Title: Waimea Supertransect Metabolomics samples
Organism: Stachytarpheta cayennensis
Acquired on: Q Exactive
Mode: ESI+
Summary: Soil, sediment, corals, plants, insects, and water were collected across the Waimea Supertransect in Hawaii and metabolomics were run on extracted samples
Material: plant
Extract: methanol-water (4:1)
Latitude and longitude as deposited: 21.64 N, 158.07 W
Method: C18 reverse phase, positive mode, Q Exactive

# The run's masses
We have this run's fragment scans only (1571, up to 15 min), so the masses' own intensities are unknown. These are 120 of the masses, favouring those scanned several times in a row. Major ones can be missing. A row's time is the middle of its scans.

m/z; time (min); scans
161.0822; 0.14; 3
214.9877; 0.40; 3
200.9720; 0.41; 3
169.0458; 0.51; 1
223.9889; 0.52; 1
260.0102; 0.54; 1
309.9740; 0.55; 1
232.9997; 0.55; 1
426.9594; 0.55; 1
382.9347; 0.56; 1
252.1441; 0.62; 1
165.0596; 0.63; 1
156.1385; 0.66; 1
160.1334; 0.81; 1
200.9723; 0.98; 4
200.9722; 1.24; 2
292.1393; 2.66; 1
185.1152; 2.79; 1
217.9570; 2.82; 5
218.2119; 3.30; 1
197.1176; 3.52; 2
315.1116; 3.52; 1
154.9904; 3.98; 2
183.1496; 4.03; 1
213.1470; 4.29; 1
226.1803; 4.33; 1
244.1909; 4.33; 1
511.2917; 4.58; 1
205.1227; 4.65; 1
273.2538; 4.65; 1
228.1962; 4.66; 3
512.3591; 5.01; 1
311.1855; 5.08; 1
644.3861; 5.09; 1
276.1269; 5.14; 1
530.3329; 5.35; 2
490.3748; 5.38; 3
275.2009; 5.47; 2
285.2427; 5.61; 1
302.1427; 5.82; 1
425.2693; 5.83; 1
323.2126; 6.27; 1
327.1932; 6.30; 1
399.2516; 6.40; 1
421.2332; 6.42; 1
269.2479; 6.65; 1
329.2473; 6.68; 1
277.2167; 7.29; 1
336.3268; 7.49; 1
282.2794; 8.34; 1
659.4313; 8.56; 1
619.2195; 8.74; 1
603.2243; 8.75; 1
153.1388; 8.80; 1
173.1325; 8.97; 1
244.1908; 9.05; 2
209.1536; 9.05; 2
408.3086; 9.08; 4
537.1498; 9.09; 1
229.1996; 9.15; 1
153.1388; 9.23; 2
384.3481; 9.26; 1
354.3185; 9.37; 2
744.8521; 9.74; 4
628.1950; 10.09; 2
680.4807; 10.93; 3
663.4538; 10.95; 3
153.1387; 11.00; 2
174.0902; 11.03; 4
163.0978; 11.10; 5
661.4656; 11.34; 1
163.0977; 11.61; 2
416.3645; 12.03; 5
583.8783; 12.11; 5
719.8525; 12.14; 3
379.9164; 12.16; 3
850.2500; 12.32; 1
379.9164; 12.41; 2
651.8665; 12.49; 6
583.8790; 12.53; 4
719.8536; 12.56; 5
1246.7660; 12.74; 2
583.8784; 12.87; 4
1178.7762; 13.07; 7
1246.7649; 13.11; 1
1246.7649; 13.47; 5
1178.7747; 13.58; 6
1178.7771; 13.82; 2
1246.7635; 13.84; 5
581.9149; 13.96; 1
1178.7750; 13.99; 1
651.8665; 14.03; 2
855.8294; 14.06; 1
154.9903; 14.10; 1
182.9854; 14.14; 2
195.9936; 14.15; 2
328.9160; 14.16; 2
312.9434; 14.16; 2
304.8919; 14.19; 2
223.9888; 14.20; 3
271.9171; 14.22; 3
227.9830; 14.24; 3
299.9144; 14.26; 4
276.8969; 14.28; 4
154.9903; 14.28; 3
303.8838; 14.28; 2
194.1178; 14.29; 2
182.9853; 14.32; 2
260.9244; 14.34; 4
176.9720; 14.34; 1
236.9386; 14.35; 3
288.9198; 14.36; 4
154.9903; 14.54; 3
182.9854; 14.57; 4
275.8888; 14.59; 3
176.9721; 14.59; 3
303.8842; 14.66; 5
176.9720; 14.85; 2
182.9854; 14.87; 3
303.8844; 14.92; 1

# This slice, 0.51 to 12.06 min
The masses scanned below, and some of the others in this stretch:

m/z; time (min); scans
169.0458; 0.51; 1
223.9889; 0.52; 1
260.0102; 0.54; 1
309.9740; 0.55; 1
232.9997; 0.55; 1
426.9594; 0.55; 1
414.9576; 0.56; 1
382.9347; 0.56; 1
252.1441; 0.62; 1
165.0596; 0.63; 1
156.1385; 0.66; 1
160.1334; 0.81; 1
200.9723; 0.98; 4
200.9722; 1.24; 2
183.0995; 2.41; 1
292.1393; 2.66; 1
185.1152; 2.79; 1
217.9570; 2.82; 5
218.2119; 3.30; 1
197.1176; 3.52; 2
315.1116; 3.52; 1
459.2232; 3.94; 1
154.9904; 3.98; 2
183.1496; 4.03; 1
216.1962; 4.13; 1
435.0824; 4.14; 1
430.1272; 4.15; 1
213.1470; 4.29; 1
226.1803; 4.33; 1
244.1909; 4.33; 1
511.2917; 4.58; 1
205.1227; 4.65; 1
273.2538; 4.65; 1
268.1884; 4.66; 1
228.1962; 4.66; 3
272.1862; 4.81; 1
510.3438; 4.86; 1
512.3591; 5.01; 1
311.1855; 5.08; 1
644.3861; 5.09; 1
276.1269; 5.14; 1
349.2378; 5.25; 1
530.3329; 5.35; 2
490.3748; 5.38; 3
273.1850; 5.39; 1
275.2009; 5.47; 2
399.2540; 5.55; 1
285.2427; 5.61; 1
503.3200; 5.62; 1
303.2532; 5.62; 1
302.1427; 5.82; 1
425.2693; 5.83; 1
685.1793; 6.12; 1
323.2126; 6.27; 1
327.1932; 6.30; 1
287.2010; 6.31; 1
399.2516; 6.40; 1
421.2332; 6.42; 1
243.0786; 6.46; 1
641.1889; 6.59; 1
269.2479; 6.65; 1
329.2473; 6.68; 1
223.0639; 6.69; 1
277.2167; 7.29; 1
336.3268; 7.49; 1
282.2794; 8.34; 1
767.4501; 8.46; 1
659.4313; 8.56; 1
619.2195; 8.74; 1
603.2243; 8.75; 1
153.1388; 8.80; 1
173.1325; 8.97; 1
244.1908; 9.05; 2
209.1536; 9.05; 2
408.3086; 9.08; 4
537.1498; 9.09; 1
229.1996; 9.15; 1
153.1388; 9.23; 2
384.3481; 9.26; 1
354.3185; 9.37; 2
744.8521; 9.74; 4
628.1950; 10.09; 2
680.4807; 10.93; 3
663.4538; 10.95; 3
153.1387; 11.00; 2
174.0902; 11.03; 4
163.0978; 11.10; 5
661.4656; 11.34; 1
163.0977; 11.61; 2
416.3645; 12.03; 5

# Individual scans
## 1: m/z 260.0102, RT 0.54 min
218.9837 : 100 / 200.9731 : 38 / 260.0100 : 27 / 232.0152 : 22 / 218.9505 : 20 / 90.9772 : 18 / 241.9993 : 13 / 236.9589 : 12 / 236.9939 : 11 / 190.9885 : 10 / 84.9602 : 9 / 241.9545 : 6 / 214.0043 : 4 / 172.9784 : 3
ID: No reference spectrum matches. No formula scored well. Precursor loses H2O to 241.9993, CO to 232.0152.

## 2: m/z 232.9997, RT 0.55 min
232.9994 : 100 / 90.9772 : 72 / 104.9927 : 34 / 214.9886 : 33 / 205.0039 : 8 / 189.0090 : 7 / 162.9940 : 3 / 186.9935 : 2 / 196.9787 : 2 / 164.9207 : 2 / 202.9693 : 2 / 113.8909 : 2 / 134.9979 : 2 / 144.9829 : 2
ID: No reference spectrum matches. Tentative formulas, best first: C3H10N2O6PS+ 0.11. Precursor loses H2O to 214.9886.

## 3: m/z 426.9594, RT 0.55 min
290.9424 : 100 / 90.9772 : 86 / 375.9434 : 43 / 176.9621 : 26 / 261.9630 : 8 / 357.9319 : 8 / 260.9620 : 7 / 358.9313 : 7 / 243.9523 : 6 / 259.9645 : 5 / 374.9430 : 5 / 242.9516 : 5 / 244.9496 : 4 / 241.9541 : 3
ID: Likely inorganic or metal-containing ion. (p = 0.80)

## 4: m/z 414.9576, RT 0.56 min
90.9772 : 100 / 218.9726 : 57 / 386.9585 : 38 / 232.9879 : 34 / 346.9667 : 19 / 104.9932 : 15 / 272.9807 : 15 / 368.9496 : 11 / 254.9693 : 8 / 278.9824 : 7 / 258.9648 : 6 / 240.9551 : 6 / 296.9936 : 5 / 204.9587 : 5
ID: Likely inorganic or metal-containing ion. (p = 0.80)

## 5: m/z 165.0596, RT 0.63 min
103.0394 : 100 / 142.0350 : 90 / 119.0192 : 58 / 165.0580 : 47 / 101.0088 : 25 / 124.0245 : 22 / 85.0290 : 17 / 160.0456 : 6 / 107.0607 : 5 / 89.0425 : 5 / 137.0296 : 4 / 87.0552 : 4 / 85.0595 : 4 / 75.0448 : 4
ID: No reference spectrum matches. No formula scored well.

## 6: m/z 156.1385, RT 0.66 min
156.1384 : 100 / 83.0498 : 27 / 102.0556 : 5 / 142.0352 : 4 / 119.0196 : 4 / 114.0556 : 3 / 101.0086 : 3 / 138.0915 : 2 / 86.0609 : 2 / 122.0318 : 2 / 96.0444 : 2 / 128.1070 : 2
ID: The ion is C9H18NO+. (p = 0.99).
Annotated peaks: m/z 156.1384 C9H18NO+ (precursor); m/z 128.1070 C7H14NO+ (loss of C2H4); m/z 86.0609 C4H8NO+ (loss of C5H10); m/z 83.0498 C5H7O+ (loss of C4H11N)

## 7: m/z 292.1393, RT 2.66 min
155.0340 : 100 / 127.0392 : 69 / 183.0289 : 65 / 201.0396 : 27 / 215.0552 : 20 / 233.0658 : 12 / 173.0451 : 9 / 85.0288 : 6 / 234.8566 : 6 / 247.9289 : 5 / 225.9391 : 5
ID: C12H22NO7+; most likely C12H18O7 as [M+NH4]+. No structure assigned. (p = 0.86).
Annotated peaks: m/z 233.0658 C9H13O7+ (loss of C3H9N); m/z 215.0552 C9H11O6+; m/z 173.0451 C7H9O5+ (loss of C5H13NO2); m/z 155.0340 C7H7O4+; m/z 127.0392 C6H7O3+ (loss of C6H15NO4); m/z 85.0288 C4H5O2+

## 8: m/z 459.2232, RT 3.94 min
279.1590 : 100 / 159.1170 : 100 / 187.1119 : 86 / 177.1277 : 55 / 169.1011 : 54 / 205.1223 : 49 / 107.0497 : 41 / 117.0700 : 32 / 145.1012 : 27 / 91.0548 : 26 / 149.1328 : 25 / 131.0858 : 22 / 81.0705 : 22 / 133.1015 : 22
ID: Tentative composition C22H35O10+. (p = 0.87).
Annotated peaks: m/z 279.1590 C16H23O4+ (loss of C6H12O6); m/z 205.1223 C13H17O2+; m/z 187.1119 C13H15O+; m/z 177.1277 C12H17O+; m/z 169.1011 C13H13+; m/z 159.1170 C12H15+; m/z 149.1328 C11H17+; m/z 145.1012 C11H13+; m/z 133.1015 C10H13+; m/z 131.0858 C10H11+; m/z 117.0700 C9H9+; m/z 107.0497 C7H7O+; m/z 91.0548 C7H7+; m/z 81.0705 C6H9+

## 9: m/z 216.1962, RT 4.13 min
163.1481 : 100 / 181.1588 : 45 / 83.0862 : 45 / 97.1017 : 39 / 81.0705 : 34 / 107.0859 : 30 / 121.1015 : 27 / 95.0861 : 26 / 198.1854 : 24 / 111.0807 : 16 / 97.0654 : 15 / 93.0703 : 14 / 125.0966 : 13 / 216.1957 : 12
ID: The ion is C12H26NO2+. (p = 1.00).
Annotated peaks: m/z 216.1957 C12H26NO2+ (precursor); m/z 198.1854 C12H24NO+ (loss of H2O); m/z 181.1588 C12H21O+ (loss of H2O + NH3); m/z 163.1481 C12H19+ (loss of 2 H2O + NH3); m/z 121.1015 C9H13+; m/z 111.0807 C7H11O+; m/z 107.0859 C8H11+; m/z 97.1017 C7H13+ (loss of C5H13NO2); m/z 97.0654 C6H9O+; m/z 95.0861 C7H11+; m/z 93.0703 C7H9+; m/z 83.0862 C6H11+ (loss of C6H15NO2); m/z 81.0705 C6H9+

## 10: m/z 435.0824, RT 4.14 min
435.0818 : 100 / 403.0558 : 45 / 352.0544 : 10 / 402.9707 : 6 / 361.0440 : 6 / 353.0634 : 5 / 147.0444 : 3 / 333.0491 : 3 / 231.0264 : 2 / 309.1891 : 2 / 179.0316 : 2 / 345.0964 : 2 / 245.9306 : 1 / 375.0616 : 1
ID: Likely metal adduct ion. (p = 0.62)

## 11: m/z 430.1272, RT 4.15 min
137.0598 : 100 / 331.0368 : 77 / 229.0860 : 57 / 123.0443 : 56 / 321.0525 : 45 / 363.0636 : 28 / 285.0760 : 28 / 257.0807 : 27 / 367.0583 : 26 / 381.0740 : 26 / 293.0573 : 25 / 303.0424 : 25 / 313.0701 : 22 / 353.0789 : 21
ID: Likely metal adduct ion. (p = 0.56)

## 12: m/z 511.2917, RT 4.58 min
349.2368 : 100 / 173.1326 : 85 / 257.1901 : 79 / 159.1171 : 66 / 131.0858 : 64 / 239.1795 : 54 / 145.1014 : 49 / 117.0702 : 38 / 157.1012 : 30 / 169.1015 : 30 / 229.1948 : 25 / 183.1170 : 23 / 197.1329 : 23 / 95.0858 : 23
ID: Tentatively the lipid MGMG 18:5 (C27H42O9, [M+H]+). (p = 0.67).
Annotated peaks: m/z 349.2368 C21H33O4+ (loss of C6H10O5); m/z 257.1901 C18H25O+; m/z 239.1795 C18H23+; m/z 229.1948 C17H25+; m/z 197.1329 C15H17+; m/z 183.1170 C14H15+; m/z 173.1326 C13H17+; m/z 169.1015 C13H13+; m/z 159.1171 C12H15+; m/z 157.1012 C12H13+; m/z 145.1014 C11H13+; m/z 131.0858 C10H11+; m/z 117.0702 C9H9+; m/z 95.0858 C7H11+

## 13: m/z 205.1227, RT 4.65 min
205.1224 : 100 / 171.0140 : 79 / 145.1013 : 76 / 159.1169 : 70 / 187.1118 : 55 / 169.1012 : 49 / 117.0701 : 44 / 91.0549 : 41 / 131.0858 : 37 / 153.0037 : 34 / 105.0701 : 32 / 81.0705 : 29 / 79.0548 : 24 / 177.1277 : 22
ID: The ion is C13H17O2+. (p = 1.00).
Annotated peaks: m/z 205.1224 C13H17O2+ (precursor); m/z 187.1118 C13H15O+ (loss of H2O); m/z 177.1277 C12H17O+ (loss of CO); m/z 169.1012 C13H13+ (loss of 2 H2O); m/z 159.1169 C12H15+ (loss of CH2O2); m/z 145.1013 C11H13+ (loss of C2H4O2); m/z 131.0858 C10H11+ (loss of C3H6O2); m/z 117.0701 C9H9+ (loss of C4H8O2); m/z 105.0701 C8H9+ (loss of C5H8O2); m/z 91.0549 C7H7+ (loss of C6H10O2); m/z 81.0705 C6H9+ (loss of C7H8O2); m/z 79.0548 C6H7+ (loss of C7H10O2)

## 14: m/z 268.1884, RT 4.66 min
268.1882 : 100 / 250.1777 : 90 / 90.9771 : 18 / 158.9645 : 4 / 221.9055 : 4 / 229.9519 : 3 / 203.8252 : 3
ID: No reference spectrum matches. Tentative formulas, best first: C10H26N3O5+ 0.09. Precursor loses H2O to 250.1777.

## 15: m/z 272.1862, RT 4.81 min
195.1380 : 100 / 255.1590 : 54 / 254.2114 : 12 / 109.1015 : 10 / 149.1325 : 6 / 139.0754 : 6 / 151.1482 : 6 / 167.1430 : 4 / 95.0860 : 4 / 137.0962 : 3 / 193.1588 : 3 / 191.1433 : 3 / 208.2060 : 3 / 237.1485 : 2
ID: The ion is C14H26NO4+. (p = 1.00).
Annotated peaks: m/z 255.1590 C14H23O4+ (loss of NH3); m/z 195.1380 C12H19O2+ (loss of C2H7NO2); m/z 167.1430 C11H19O+ (loss of C3H7NO3); m/z 151.1482 C11H19+ (loss of C3H7NO4); m/z 149.1325 C11H17+ (loss of C3H9NO4); m/z 139.0754 C8H11O2+ (loss of C6H15NO2); m/z 109.1015 C8H13+ (loss of C6H13NO4); m/z 95.0860 C7H11+ (loss of C7H15NO4)

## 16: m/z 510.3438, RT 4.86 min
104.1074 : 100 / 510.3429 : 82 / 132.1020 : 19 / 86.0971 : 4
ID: Likely LDGCC 18:4, CCC=CCC=CCC=CCC=CCCCCC(=O)OCC(O)COC(OCC[N+](C)(C)C)C(=O)[O-] or a close isomer (C28H47NO7, [M+H]+). (p = 0.78). Likely class: Fatty Acyls.
Annotated peaks: m/z 510.3429 C28H48NO7+ (precursor); m/z 132.1020 C6H14NO2+; m/z 104.1074 C5H14NO+

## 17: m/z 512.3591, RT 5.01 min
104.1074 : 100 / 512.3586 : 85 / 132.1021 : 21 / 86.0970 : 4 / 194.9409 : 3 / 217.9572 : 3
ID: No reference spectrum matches. Tentative formulas, best first: C28H50NO7+ 0.53. If C28H50NO7+: assigned product ions: 132.1021 C6H14NO2+, 104.1074 C5H14NO+.

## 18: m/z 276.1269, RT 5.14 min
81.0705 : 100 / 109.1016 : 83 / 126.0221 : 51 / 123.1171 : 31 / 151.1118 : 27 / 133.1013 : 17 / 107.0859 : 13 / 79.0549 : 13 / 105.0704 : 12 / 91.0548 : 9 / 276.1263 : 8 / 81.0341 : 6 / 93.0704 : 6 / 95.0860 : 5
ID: Tentatively the lipid FA 10:1;O amide of taurine (C12H23NO5S, [M+H-H2O]+). (p = 0.52).
Annotated peaks: m/z 276.1263 C12H22NO4S+ (precursor); m/z 151.1118 C10H15O+ (loss of C2H7NO3S); m/z 133.1013 C10H13+; m/z 126.0221 C2H8NO3S+ (loss of C10H14O); m/z 123.1171 C9H15+ (loss of C3H7NO4S); m/z 109.1016 C8H13+ (loss of C4H9NO4S); m/z 107.0859 C8H11+ (loss of C4H11NO4S); m/z 105.0704 C8H9+; m/z 95.0860 C7H11+ (loss of C5H11NO4S); m/z 93.0704 C7H9+ (loss of C5H13NO4S); m/z 91.0548 C7H7+; m/z 81.0705 C6H9+ (loss of C6H13NO4S); m/z 81.0341 C5H5O+ (loss of C7H17NO3S); m/z 79.0549 C6H7+ (loss of C6H15NO4S)

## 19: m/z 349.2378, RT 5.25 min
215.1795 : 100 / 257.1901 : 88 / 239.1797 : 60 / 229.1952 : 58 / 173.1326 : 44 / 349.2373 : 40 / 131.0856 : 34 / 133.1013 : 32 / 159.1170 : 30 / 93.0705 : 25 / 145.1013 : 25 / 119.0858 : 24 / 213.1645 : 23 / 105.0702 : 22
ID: The ion is C21H33O4+. (p = 1.00).
Annotated peaks: m/z 349.2373 C21H33O4+ (precursor); m/z 257.1901 C18H25O+ (loss of C3H8O3); m/z 239.1797 C18H23+; m/z 229.1952 C17H25+ (loss of C4H8O4); m/z 215.1795 C16H23+ (loss of C5H10O4); m/z 213.1645 C16H21+ (loss of C5H12O4); m/z 173.1326 C13H17+ (loss of C8H16O4); m/z 159.1170 C12H15+ (loss of C9H18O4); m/z 145.1013 C11H13+; m/z 133.1013 C10H13+; m/z 131.0856 C10H11+; m/z 119.0858 C9H11+; m/z 105.0702 C8H9+; m/z 93.0705 C7H9+

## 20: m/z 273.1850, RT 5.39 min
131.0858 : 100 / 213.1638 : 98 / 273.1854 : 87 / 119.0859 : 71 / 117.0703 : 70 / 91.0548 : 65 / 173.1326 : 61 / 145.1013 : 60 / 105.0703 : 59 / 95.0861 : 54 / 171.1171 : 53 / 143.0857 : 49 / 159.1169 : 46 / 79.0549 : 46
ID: The ion is C18H25O2+. (p = 1.00).
Annotated peaks: m/z 273.1854 C18H25O2+ (precursor); m/z 213.1638 C16H21+ (loss of C2H4O2); m/z 173.1326 C13H17+ (loss of C5H8O2); m/z 171.1171 C13H15+ (loss of C5H10O2); m/z 159.1169 C12H15+ (loss of C6H10O2); m/z 145.1013 C11H13+ (loss of C7H12O2); m/z 143.0857 C11H11+ (loss of C7H14O2); m/z 131.0858 C10H11+ (loss of C8H14O2); m/z 119.0859 C9H11+ (loss of C9H14O2); m/z 117.0703 C9H9+ (loss of C9H16O2); m/z 105.0703 C8H9+ (loss of C10H16O2); m/z 95.0861 C7H11+ (loss of C11H14O2); m/z 91.0548 C7H7+ (loss of C11H18O2); m/z 79.0549 C6H7+ (loss of C12H18O2)

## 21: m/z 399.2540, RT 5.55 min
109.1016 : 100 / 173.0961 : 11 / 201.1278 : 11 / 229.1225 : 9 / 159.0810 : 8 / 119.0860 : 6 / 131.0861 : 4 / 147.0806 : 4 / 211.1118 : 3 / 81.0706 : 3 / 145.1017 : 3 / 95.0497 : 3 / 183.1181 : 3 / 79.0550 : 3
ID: The ion is C25H35O4+. (p = 0.97). Likely class: Prenol lipids.
Annotated peaks: m/z 229.1225 C15H17O2+ (loss of C10H18O2); m/z 201.1278 C14H17O+ (loss of C11H18O3); m/z 173.0961 C12H13O+; m/z 159.0810 C11H11O+; m/z 131.0861 C10H11+; m/z 119.0860 C9H11+; m/z 109.1016 C8H13+

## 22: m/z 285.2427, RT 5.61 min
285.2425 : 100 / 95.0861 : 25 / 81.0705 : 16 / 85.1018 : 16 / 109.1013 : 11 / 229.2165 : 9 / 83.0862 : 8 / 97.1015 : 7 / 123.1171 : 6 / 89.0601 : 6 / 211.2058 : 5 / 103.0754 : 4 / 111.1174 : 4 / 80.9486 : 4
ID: The ion is C17H33O3+. (p = 1.00).
Annotated peaks: m/z 285.2425 C17H33O3+ (precursor); m/z 229.2165 C14H29O2+ (loss of C3H4O); m/z 211.2058 C14H27O+ (loss of C3H6O2); m/z 123.1171 C9H15+ (loss of C8H18O3); m/z 111.1174 C8H15+ (loss of C9H18O3); m/z 109.1013 C8H13+ (loss of C9H20O3); m/z 103.0754 C5H11O2+ (loss of C12H22O); m/z 97.1015 C7H13+ (loss of C10H20O3); m/z 95.0861 C7H11+ (loss of C10H22O3); m/z 85.1018 C6H13+; m/z 83.0862 C6H11+; m/z 81.0705 C6H9+

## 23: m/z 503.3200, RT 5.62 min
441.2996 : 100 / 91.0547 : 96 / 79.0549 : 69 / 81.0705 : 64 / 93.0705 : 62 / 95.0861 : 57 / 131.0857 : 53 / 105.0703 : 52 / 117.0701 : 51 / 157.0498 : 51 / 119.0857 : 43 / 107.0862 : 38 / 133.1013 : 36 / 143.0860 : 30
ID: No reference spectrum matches. Tentative formulas, best first: C30H47O4S+ 0.25.

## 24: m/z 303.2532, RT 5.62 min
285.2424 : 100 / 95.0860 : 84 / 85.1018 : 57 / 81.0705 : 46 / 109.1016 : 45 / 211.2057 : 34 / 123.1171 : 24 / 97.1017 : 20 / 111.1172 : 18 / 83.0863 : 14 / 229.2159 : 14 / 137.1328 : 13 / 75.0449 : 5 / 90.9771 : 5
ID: Level 3: C17H34O4 | [M+H]+ | MG 14:0 or isomer. Branching and the place of the chain on the backbone are not determined. Compound class: monoacylglycerol.
Annotated peaks: m/z 285.2424 C17H33O3+ (loss of H2O); m/z 229.2159 C14H29O2+ (loss of C3H6O2); m/z 211.2057 C14H27O+ (loss of C3H8O3); m/z 137.1328 C10H17+; m/z 123.1171 C9H15+; m/z 111.1172 C8H15+ (loss of C9H20O4); m/z 109.1016 C8H13+; m/z 97.1017 C7H13+; m/z 95.0860 C7H11+; m/z 85.1018 C6H13+; m/z 83.0863 C6H11+; m/z 81.0705 C6H9+; m/z 75.0449 C3H7O2+

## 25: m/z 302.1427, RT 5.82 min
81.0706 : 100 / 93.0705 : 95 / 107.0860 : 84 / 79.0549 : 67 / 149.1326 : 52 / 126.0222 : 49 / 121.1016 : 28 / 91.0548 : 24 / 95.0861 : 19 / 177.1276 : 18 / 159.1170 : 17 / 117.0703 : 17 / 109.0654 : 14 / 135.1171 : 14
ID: The ion is C14H24NO4S+. (p = 0.99).
Annotated peaks: m/z 177.1276 C12H17O+ (loss of C2H7NO3S); m/z 159.1170 C12H15+; m/z 149.1326 C11H17+ (loss of C3H7NO4S); m/z 135.1171 C10H15+ (loss of C4H9NO4S); m/z 126.0222 C2H8NO3S+ (loss of C12H16O); m/z 121.1016 C9H13+ (loss of C5H11NO4S); m/z 117.0703 C9H9+; m/z 109.0654 C7H9O+ (loss of C7H15NO3S); m/z 107.0860 C8H11+ (loss of C6H13NO4S); m/z 95.0861 C7H11+; m/z 93.0705 C7H9+; m/z 91.0548 C7H7+; m/z 81.0706 C6H9+; m/z 79.0549 C6H7+

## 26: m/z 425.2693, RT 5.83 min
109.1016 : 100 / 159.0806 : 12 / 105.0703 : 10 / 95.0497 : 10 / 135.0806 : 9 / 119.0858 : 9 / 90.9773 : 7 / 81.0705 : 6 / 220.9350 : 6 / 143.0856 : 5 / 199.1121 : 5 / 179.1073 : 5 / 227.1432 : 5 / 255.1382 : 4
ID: The ion is C27H37O4+. (p = 1.00). Likely class: Prenol lipids.
Annotated peaks: m/z 255.1382 C17H19O2+ (loss of C10H18O2); m/z 227.1432 C16H19O+ (loss of C11H18O3); m/z 199.1121 C14H15O+; m/z 179.1073 C11H15O2+; m/z 159.0806 C11H11O+; m/z 143.0856 C11H11+; m/z 135.0806 C9H11O+; m/z 119.0858 C9H11+; m/z 109.1016 C8H13+; m/z 105.0703 C8H9+; m/z 95.0497 C6H7O+; m/z 81.0705 C6H9+

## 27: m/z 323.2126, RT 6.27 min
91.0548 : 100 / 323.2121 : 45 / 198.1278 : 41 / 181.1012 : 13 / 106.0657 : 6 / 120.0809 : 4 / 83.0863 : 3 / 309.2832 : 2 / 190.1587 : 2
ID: C21H27N2O+; most likely C21H26N2O as [M+H]+. No structure assigned. (p = 0.99). Likely class: Benzene and substituted derivatives.
Possible structures for C21H26N2O [M+H]+ (probability): 3-Cyclohexyl-1,1-dibenzylurea, O=C(NC1CCCCC1)N(Cc1ccccc1)Cc1ccccc1: 35%; other: 65%
Annotated peaks: m/z 323.2121 C21H27N2O+ (precursor); m/z 198.1278 C14H16N+ (loss of C7H11NO); m/z 181.1012 C14H13+ (loss of C7H14N2O); m/z 106.0657 C7H8N+; m/z 91.0548 C7H7+

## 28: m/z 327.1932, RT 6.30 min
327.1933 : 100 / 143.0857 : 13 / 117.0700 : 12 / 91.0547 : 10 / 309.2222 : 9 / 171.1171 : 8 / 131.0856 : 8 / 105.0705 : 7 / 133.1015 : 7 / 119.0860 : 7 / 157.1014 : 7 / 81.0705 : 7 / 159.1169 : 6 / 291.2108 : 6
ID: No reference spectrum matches. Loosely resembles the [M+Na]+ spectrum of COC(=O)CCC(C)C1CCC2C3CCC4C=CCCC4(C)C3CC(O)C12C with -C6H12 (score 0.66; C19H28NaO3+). Tentative formulas, best first: C14H32O6P+ 0.17.

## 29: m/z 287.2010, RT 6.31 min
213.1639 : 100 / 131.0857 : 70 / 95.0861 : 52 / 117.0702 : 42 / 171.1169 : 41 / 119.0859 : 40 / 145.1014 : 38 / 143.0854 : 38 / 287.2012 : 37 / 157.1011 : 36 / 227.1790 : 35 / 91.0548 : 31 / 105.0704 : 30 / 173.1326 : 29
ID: The ion is C19H27O2+. (p = 1.00).
Annotated peaks: m/z 287.2012 C19H27O2+ (precursor); m/z 227.1790 C17H23+ (loss of C2H4O2); m/z 213.1639 C16H21+ (loss of C3H6O2); m/z 173.1326 C13H17+ (loss of C6H10O2); m/z 171.1169 C13H15+ (loss of C6H12O2); m/z 157.1011 C12H13+ (loss of C7H14O2); m/z 145.1014 C11H13+ (loss of C8H14O2); m/z 143.0854 C11H11+ (loss of C8H16O2); m/z 131.0857 C10H11+ (loss of C9H16O2); m/z 119.0859 C9H11+ (loss of C10H16O2); m/z 117.0702 C9H9+ (loss of C10H18O2); m/z 105.0704 C8H9+ (loss of C11H18O2); m/z 95.0861 C7H11+ (loss of C12H16O2); m/z 91.0548 C7H7+ (loss of C12H20O2)

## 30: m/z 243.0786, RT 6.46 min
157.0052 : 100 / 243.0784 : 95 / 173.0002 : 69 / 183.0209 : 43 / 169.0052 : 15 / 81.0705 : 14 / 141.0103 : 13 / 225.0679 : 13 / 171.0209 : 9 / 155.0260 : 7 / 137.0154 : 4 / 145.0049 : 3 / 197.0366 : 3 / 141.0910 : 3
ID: C12H16ClO3+; most likely C12H15ClO3 as [M+H]+. No structure assigned. (p = 0.99). Likely class: Organooxygen compounds.
Annotated peaks: m/z 243.0784 C12H16ClO3+ (precursor); m/z 225.0679 C12H14ClO2+ (loss of H2O); m/z 183.0209 C9H8ClO2+ (loss of C3H8O); m/z 173.0002 C7H6ClO3+ (loss of C5H10); m/z 171.0209 C8H8ClO2+ (loss of C4H8O); m/z 169.0052 C8H6ClO2+ (loss of C4H10O); m/z 157.0052 C7H6ClO2+ (loss of C5H10O); m/z 155.0260 C8H8ClO+ (loss of C4H8O2); m/z 141.0103 C7H6ClO+ (loss of C5H10O2); m/z 81.0705 C6H9+ (loss of C6H7ClO3)

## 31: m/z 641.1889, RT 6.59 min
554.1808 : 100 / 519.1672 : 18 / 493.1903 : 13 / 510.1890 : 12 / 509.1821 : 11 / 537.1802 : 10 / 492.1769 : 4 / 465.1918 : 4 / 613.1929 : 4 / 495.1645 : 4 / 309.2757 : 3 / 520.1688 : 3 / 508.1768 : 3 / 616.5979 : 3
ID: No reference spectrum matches. Tentative formulas, best first: C32H33O14+ 0.34.

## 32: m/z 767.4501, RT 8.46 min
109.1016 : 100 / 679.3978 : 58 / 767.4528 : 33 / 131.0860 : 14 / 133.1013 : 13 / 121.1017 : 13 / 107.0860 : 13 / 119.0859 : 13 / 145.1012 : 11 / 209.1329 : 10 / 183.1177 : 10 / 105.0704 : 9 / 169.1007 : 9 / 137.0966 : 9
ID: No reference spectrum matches. No formula scored well.

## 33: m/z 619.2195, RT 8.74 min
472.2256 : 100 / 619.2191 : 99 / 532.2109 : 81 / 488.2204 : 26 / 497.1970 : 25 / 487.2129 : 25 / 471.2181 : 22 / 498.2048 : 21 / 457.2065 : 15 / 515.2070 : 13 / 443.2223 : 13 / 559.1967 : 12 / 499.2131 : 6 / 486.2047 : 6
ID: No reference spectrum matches. Tentative formulas, best first: C34H35O11+ 0.15.

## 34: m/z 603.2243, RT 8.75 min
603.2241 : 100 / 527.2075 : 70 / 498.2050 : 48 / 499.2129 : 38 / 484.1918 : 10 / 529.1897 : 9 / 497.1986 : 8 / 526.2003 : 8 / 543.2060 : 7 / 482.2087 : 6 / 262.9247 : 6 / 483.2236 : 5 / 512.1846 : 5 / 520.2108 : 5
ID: Tentative composition C35H31N4O6+. (p = 0.57).
Possible structures for C35H30N4O6 [M+H]+ (probability): C=CC1=C(C)C2=NC1=CC1=C(C)C3=C(O)C(O)(C(=O)OC)C(=C4N=C(C=c5[nH]c(c(C=C)c5C)=C2)C(C)=C4C=CC(=O)O)C3=N1: 46%; other: 54%
Annotated peaks: m/z 603.2241 C35H31N4O6+ (precursor); m/z 543.2060 C33H27N4O4+ (loss of C2H4O2); m/z 529.1897 C32H25N4O4+ (loss of C3H6O2); m/z 527.2075 C33H27N4O3+ (loss of C2H4O3); m/z 520.2108 C33H30NO5+ (loss of C2HN3O); m/z 484.1918 C33H26NO3+ (loss of C2H5N3O3); m/z 482.2087 C29H28N3O4+ (loss of C6H3NO2)

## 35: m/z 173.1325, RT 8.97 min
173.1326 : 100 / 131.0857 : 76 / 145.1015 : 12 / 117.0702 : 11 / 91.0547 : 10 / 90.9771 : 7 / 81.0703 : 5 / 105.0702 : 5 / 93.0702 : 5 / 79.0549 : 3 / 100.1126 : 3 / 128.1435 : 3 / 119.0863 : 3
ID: The ion is C13H17+. (p = 0.99).
Annotated peaks: m/z 173.1326 C13H17+ (precursor); m/z 145.1015 C11H13+ (loss of C2H4); m/z 131.0857 C10H11+ (loss of C3H6); m/z 117.0702 C9H9+ (loss of C4H8); m/z 105.0702 C8H9+ (loss of C5H8); m/z 93.0702 C7H9+ (loss of C6H8); m/z 91.0547 C7H7+ (loss of C6H10); m/z 81.0703 C6H9+ (loss of C7H8); m/z 79.0549 C6H7+ (loss of C7H10)

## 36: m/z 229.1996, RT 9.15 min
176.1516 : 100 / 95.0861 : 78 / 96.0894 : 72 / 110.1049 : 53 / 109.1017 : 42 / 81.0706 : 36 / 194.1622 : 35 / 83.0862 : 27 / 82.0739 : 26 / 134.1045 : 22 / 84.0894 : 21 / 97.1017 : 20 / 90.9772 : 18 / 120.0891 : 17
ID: The ion is C13H26NO2+. The selected precursor is its M+1 isotope peak.

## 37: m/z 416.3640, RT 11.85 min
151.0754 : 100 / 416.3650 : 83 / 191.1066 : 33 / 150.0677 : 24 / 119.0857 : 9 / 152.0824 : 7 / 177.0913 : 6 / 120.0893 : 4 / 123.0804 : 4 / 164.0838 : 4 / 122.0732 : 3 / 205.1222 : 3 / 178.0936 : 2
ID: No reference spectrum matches. Tentative formulas, best first: C26H46N3O+ 0.35.

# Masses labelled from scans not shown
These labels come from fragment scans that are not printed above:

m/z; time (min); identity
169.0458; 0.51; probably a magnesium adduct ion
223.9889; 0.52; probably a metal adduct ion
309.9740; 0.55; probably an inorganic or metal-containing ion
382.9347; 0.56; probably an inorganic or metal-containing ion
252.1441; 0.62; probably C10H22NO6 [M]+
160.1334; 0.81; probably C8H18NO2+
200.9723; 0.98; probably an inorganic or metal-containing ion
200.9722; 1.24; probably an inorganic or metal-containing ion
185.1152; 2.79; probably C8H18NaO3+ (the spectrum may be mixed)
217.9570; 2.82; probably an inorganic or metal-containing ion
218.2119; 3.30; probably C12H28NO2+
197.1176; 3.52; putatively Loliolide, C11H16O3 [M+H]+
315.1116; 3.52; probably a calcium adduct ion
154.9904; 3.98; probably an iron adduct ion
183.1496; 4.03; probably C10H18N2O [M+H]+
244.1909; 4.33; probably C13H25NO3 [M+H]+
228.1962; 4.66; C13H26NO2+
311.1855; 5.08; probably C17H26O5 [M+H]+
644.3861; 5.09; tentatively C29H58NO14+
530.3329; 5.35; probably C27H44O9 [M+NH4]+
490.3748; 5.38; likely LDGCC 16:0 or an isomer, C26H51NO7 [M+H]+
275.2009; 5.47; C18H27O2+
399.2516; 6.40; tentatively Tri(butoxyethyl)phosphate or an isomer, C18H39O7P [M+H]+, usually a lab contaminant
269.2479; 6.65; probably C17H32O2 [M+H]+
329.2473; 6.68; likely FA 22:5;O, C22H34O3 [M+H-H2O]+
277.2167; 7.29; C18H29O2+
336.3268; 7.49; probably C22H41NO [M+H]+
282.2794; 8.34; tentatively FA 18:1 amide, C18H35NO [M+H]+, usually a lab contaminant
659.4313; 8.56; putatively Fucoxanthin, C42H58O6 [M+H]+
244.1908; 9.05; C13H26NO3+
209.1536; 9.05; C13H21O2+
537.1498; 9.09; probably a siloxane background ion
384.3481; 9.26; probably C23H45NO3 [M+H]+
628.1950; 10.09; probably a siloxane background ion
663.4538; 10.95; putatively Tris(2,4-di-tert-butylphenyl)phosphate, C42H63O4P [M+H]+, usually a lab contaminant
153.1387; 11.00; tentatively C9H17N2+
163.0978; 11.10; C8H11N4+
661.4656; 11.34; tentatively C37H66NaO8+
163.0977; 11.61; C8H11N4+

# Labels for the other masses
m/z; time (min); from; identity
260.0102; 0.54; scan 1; not assigned
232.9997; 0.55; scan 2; not assigned
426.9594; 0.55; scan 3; probably an inorganic or metal-containing ion
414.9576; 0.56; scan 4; probably an inorganic or metal-containing ion
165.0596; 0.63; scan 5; not assigned
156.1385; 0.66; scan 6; C9H18NO+
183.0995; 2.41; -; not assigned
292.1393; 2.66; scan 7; probably C12H18O7 [M+NH4]+
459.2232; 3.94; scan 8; tentatively C22H35O10+
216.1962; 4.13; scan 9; C12H26NO2+
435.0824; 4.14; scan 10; probably a metal adduct ion
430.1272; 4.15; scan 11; probably a metal adduct ion
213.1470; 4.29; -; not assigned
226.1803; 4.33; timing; probably [M+H-H2O]+ of the molecule that gives 244.1909 (C13H25NO3)
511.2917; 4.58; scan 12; tentatively MGMG 18:5, C27H42O9 [M+H]+
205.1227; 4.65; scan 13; C13H17O2+
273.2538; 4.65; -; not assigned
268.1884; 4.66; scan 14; not assigned
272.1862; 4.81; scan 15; C14H26NO4+
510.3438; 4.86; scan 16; likely LDGCC 18:4 or an isomer, C28H47NO7 [M+H]+
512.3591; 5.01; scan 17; not assigned
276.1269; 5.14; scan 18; tentatively FA 10:1;O amide of taurine, C12H23NO5S [M+H-H2O]+
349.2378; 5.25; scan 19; C21H33O4+
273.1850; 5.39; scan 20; C18H25O2+
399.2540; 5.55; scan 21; C25H35O4+
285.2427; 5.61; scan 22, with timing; probably [M+H-H2O]+ of the molecule that gives 303.2532 (tentatively MG 14:0 or an isomer)
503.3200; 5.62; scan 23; not assigned
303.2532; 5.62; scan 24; tentatively MG 14:0 or an isomer, C17H34O4 [M+H]+
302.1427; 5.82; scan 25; C14H24NO4S+
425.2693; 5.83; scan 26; C27H37O4+
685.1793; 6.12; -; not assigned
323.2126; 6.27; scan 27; probably C21H26N2O [M+H]+
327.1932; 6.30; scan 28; not assigned
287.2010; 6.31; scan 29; C19H27O2+
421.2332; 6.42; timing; probably [M+Na]+ of the molecule that gives 399.2516 (tentatively Tri(butoxyethyl)phosphate or an isomer), usually a lab contaminant
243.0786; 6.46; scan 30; probably C12H15ClO3 [M+H]+
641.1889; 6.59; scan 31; not assigned
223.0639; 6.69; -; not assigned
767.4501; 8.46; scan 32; not assigned
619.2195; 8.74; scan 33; not assigned
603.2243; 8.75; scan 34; tentatively C35H31N4O6+
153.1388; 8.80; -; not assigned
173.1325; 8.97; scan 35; C13H17+
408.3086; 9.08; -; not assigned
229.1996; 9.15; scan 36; perhaps an isotope peak of C13H26NO2+
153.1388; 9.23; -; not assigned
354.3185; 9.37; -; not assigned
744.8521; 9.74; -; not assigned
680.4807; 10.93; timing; probably [M+NH4]+ of the molecule that gives 663.4538 (putatively Tris(2,4-di-tert-butylphenyl)phosphate), usually a lab contaminant
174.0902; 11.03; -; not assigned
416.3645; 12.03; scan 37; not assigned

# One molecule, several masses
- At 4.33 min, 2 masses probably come from one molecule, C13H25NO3: 244.1909 [M+H]+ and 226.1803 [M+H-H2O]+.
- At 5.62 min, 2 masses probably come from one molecule, tentatively MG 14:0 or an isomer (C17H34O4): 303.2532 [M+H]+ and 285.2427 [M+H-H2O]+.
- At 6.40 min, 2 masses probably come from one molecule, tentatively Tri(butoxyethyl)phosphate or an isomer (C18H39O7P), usually a lab contaminant: 399.2516 [M+H]+ and 421.2332 [M+Na]+.
- At 10.95 min, 2 masses probably come from one molecule, putatively Tris(2,4-di-tert-butylphenyl)phosphate (C42H63O4P), usually a lab contaminant: 663.4538 [M+H]+ and 680.4807 [M+NH4]+.